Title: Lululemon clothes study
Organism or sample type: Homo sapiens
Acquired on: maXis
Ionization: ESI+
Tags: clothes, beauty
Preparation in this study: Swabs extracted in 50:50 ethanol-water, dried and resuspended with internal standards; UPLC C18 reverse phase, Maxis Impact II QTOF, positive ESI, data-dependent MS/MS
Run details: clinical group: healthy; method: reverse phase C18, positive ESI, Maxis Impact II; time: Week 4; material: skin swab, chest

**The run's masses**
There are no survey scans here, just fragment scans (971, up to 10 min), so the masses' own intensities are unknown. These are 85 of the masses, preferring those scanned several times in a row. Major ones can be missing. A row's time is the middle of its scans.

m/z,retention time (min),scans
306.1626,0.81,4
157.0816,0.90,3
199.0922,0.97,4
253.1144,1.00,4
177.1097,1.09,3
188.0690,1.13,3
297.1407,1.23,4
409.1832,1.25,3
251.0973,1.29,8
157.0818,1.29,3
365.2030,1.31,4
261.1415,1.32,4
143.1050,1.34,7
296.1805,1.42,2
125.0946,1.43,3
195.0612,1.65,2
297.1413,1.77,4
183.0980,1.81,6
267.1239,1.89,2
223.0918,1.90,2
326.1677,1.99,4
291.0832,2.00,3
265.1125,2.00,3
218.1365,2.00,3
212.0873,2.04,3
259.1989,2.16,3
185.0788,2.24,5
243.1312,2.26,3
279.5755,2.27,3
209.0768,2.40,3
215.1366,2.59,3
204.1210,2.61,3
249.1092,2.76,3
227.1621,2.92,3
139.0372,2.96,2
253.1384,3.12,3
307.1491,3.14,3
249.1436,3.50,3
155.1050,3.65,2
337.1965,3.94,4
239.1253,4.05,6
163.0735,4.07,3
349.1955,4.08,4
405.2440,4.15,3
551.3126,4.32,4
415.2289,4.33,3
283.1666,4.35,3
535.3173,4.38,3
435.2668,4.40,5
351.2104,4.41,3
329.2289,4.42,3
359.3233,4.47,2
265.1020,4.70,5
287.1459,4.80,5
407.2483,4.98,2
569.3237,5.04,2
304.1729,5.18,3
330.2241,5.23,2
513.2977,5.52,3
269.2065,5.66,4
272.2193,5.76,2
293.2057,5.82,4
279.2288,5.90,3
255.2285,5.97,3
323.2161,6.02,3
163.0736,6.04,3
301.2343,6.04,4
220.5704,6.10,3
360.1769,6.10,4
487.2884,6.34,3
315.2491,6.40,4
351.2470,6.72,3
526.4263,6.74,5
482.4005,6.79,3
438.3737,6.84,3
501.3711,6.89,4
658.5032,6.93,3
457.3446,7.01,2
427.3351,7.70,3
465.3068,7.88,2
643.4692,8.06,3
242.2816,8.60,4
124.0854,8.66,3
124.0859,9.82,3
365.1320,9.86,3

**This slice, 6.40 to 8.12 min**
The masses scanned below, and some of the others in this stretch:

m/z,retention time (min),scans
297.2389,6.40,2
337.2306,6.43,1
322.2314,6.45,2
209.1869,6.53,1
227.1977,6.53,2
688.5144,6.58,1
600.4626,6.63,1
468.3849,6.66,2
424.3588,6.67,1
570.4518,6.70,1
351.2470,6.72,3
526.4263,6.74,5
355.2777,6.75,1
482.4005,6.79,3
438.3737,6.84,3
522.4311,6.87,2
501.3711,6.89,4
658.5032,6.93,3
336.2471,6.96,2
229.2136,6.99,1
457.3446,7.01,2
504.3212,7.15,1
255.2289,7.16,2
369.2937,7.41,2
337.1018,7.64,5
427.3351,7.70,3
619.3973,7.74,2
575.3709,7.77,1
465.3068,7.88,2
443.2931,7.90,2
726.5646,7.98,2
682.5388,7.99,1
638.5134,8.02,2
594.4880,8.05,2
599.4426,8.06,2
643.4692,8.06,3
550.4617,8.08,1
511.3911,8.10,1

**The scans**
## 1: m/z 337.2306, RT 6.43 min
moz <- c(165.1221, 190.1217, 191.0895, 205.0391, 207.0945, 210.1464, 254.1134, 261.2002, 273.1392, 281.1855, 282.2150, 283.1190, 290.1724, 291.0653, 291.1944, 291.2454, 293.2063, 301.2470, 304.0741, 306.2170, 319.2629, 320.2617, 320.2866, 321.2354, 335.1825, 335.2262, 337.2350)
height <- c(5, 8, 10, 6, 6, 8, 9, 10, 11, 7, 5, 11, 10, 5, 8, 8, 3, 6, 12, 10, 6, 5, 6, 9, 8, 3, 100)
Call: Best ion formula, uncertain: C18H34NaO4+. This ion alone may not settle the call.

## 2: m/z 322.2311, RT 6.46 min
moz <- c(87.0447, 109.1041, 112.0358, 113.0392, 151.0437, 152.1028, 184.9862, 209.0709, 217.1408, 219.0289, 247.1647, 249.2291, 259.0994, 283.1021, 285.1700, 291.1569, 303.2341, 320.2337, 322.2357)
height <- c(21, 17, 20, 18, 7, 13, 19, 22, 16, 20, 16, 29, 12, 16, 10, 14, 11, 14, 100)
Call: The ion is C17H33NNaO3+. This ion alone may not settle the call.

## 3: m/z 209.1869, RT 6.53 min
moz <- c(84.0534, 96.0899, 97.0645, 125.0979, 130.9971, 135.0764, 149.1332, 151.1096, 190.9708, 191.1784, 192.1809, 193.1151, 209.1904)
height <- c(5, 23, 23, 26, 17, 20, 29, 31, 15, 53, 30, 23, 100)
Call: Mass differences fit H2O to 191.1784. Fragments with one fitting formula: 149.1332 C11H17+. No formula scored well. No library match.

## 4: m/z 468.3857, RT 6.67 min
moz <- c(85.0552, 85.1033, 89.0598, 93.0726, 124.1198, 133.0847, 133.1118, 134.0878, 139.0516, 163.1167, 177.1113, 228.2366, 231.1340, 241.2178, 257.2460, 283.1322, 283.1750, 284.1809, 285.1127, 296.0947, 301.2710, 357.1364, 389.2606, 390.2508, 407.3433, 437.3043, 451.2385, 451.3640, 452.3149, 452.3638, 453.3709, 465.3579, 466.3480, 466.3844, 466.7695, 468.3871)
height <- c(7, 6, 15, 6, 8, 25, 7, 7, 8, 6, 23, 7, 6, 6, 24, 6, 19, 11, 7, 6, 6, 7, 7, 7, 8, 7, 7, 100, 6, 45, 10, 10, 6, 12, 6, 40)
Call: The ion is C24H54NO7+. Likely class: Organooxygen compounds.
Peaks: 468.3871 = C24H54NO7+ precursor; 452.3638 = C23H50NO7+; 451.3640 = C24H51O7+; 283.1750 = C12H27O7+; 257.2460 = C16H33O2+; 241.2178 = C15H29O2+

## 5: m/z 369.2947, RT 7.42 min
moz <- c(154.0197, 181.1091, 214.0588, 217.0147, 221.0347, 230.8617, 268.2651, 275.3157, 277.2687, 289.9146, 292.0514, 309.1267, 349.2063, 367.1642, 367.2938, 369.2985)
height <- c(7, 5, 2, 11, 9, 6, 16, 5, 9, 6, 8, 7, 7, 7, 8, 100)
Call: Best ion formula, uncertain: C20H42NaO4+. This ion alone may not settle the call.

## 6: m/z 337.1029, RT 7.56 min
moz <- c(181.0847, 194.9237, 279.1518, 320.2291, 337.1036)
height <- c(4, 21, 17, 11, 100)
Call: Best ion formula, uncertain: C18H18NaO5+. This ion alone may not settle the call.

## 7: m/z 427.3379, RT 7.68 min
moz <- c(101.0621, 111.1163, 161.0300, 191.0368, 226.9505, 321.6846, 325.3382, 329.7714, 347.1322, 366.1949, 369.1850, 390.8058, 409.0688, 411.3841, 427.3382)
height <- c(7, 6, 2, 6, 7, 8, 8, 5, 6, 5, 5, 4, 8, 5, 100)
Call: Best ion formula, uncertain: C23H48NaO5+. This ion alone may not settle the call.

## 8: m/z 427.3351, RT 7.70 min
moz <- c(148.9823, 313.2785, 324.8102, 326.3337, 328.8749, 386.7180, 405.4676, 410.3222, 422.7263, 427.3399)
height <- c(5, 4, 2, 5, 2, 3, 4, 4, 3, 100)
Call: Best ion formula, uncertain: C23H48NaO5+. This ion alone may not settle the call.

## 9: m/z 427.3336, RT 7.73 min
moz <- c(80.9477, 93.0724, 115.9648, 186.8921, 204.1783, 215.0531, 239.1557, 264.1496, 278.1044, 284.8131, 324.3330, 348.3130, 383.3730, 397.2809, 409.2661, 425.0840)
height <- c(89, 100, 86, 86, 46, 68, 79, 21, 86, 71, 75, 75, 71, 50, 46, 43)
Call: Best ion formula, uncertain: C23H48NaO5+. This ion alone may not settle the call. Much of the strong signal is not assigned to this ion.

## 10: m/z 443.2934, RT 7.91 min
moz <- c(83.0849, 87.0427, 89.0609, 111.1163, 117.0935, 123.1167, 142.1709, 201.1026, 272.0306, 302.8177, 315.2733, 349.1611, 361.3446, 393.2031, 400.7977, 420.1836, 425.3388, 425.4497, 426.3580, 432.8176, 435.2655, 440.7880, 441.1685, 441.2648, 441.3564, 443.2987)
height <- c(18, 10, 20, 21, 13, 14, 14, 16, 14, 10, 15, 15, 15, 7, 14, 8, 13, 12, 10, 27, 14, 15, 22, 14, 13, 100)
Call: Fragments with one fitting formula: 111.1163 C8H15+, 89.0609 C4H9O2+, 87.0427 C4H7O2+, 83.0849 C6H11+. Possible markers: 89.0609 (polyethylene glycol unit). No formula scored well. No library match.

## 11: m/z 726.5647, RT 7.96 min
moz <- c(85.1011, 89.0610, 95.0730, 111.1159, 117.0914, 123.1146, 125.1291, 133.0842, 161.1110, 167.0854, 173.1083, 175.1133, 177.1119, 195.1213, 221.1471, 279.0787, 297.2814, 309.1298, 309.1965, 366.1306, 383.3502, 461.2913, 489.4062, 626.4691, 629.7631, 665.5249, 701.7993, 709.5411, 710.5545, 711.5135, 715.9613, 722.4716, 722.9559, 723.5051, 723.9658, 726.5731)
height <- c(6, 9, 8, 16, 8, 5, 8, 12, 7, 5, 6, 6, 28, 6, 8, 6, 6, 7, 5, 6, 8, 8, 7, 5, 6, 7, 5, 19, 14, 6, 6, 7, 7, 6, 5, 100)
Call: Best ion formula, uncertain: C38H80NO11+. A better scan would help confirm this.
Peaks: 726.5731 = C38H80NO11+ precursor; 709.5411 = C38H77O11+; 665.5249 = C36H73O10+; 383.3502 = C24H47O3+; 297.2814 = C19H37O2+; 195.1213 = C8H19O5+; 175.1133 = C12H15O+; 167.0854 = C13H11+; 117.0914 = C6H13O2+; 111.1159 = C8H15+; 85.1011 = C6H13+

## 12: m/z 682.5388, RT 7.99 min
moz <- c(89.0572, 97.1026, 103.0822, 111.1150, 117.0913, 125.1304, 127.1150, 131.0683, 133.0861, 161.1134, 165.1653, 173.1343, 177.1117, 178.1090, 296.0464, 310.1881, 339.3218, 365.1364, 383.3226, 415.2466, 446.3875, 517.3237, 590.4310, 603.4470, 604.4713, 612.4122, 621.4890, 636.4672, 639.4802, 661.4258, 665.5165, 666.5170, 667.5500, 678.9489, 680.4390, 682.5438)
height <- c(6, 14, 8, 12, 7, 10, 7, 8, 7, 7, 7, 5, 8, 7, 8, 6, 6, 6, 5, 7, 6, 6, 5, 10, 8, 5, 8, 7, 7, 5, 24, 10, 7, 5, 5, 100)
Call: Mass differences fit NH3 to 665.5165. Fragments with one fitting formula: 165.1653 C12H21+, 111.1150 C8H15+, 97.1026 C7H13+. No formula scored well. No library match.

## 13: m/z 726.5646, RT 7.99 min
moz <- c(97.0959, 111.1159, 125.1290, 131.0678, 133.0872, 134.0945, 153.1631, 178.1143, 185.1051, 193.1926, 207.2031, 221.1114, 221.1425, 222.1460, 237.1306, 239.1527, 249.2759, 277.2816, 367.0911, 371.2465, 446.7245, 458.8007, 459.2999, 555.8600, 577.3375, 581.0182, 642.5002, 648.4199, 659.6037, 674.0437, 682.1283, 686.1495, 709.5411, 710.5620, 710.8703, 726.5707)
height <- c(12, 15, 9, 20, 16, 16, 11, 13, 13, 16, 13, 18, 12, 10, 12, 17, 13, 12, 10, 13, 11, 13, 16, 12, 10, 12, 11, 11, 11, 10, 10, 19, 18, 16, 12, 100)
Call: Best ion formula, uncertain: C38H80NO11+. A better scan would help confirm this.

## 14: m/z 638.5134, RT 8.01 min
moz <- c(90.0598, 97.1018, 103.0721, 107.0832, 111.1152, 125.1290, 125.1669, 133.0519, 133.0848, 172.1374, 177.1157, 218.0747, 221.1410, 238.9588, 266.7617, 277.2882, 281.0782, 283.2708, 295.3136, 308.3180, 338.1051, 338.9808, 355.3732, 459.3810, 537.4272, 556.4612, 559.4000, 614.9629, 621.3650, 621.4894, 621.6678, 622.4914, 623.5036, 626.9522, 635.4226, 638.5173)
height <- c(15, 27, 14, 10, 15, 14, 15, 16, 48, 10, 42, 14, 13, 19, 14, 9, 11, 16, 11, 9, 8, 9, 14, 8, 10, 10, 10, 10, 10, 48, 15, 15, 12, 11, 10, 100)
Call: Mass differences fit NH3 to 621.4894. Fragments with one fitting formula: 111.1152 C8H15+, 97.1018 C7H13+. No formula scored well. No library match.

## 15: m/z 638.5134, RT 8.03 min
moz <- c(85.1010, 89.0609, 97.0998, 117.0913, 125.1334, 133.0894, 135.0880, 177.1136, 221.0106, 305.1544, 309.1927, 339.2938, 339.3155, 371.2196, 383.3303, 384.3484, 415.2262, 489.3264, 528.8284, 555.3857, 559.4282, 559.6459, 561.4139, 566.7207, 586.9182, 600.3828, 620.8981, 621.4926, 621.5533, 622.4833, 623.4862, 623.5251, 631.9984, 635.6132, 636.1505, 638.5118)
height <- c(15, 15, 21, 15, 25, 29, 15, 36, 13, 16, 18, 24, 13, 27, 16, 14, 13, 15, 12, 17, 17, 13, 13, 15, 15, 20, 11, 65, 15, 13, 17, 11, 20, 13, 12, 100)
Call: Best ion formula, uncertain: C41H68NO4+.
Peaks: 638.5118 = C41H68NO4+ precursor; 622.4833 = C40H64NO4+; 621.4926 = C41H65O4+; 384.3484 = C23H46NO3+; 383.3303 = C27H43O+; 371.2196 = C23H31O4+; 305.1544 = C21H21O2+; 125.1334 = C9H17+; 117.0913 = C6H13O2+; 97.0998 = C7H13+; 85.1010 = C6H13+

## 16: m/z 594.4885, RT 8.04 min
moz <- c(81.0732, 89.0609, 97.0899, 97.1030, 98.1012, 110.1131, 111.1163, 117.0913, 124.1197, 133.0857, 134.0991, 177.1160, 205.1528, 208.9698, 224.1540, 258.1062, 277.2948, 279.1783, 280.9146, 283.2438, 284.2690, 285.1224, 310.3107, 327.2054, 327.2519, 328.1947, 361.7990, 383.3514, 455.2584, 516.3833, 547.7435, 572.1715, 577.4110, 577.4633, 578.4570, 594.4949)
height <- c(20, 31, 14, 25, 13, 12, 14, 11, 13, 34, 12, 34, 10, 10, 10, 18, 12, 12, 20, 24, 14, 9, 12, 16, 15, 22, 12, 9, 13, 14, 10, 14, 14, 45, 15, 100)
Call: Mass differences fit NH3 to 577.4633. Fragments with one fitting formula: 111.1163 C8H15+, 97.1030 C7H13+, 89.0609 C4H9O2+. Possible markers: 89.0609 (polyethylene glycol unit). Ranked ion formulas (unconfirmed): C32H68NO8+ 0.20. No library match.

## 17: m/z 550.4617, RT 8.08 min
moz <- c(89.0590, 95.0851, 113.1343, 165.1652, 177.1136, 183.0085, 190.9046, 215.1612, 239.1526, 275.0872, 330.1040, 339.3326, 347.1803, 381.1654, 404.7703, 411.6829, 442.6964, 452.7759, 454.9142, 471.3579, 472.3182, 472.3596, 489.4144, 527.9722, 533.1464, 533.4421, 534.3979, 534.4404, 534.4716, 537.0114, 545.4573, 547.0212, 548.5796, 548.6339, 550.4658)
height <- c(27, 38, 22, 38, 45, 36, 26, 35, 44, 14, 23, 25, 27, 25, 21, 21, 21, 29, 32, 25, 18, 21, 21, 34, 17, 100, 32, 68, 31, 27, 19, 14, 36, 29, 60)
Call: Fragments with one fitting formula: 165.1652 C12H21+, 113.1343 C8H17+, 89.0590 C4H9O2+. Possible markers: 89.0590 (polyethylene glycol unit). No formula scored well. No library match.

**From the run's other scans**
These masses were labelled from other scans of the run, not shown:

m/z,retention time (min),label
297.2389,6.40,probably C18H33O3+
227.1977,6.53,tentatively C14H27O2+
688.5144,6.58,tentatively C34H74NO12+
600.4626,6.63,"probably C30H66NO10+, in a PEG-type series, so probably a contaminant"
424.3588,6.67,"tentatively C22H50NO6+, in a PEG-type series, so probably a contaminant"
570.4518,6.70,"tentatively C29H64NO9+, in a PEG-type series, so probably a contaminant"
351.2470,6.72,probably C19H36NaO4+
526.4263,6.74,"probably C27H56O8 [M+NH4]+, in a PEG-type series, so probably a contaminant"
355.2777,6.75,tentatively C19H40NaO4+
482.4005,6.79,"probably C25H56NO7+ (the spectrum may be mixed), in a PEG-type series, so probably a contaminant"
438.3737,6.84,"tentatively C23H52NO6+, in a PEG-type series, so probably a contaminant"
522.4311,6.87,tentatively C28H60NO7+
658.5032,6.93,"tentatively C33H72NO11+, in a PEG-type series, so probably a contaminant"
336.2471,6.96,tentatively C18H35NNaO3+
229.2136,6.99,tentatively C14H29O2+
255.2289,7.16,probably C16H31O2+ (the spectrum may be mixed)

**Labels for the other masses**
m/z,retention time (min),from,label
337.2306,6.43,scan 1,tentatively C18H34NaO4+
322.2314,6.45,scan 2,probably C17H33NNaO3+
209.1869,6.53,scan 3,not assigned
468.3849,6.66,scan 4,"C24H54NO7+, in a PEG-type series, so probably a contaminant"
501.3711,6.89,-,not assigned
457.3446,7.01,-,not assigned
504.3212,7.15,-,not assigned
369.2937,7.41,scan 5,tentatively C20H42NaO4+
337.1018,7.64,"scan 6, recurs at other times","tentatively C18H18NaO5+ (perhaps background, or a peak's tail)"
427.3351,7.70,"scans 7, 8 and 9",tentatively C23H48NaO5+
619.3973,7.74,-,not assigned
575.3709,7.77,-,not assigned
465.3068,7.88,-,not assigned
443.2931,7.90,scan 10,not assigned
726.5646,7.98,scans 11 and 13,tentatively C38H80NO11+
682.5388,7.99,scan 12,not assigned
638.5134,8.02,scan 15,tentatively C41H68NO4+
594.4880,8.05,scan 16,not assigned
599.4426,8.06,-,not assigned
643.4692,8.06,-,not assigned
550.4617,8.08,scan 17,not assigned
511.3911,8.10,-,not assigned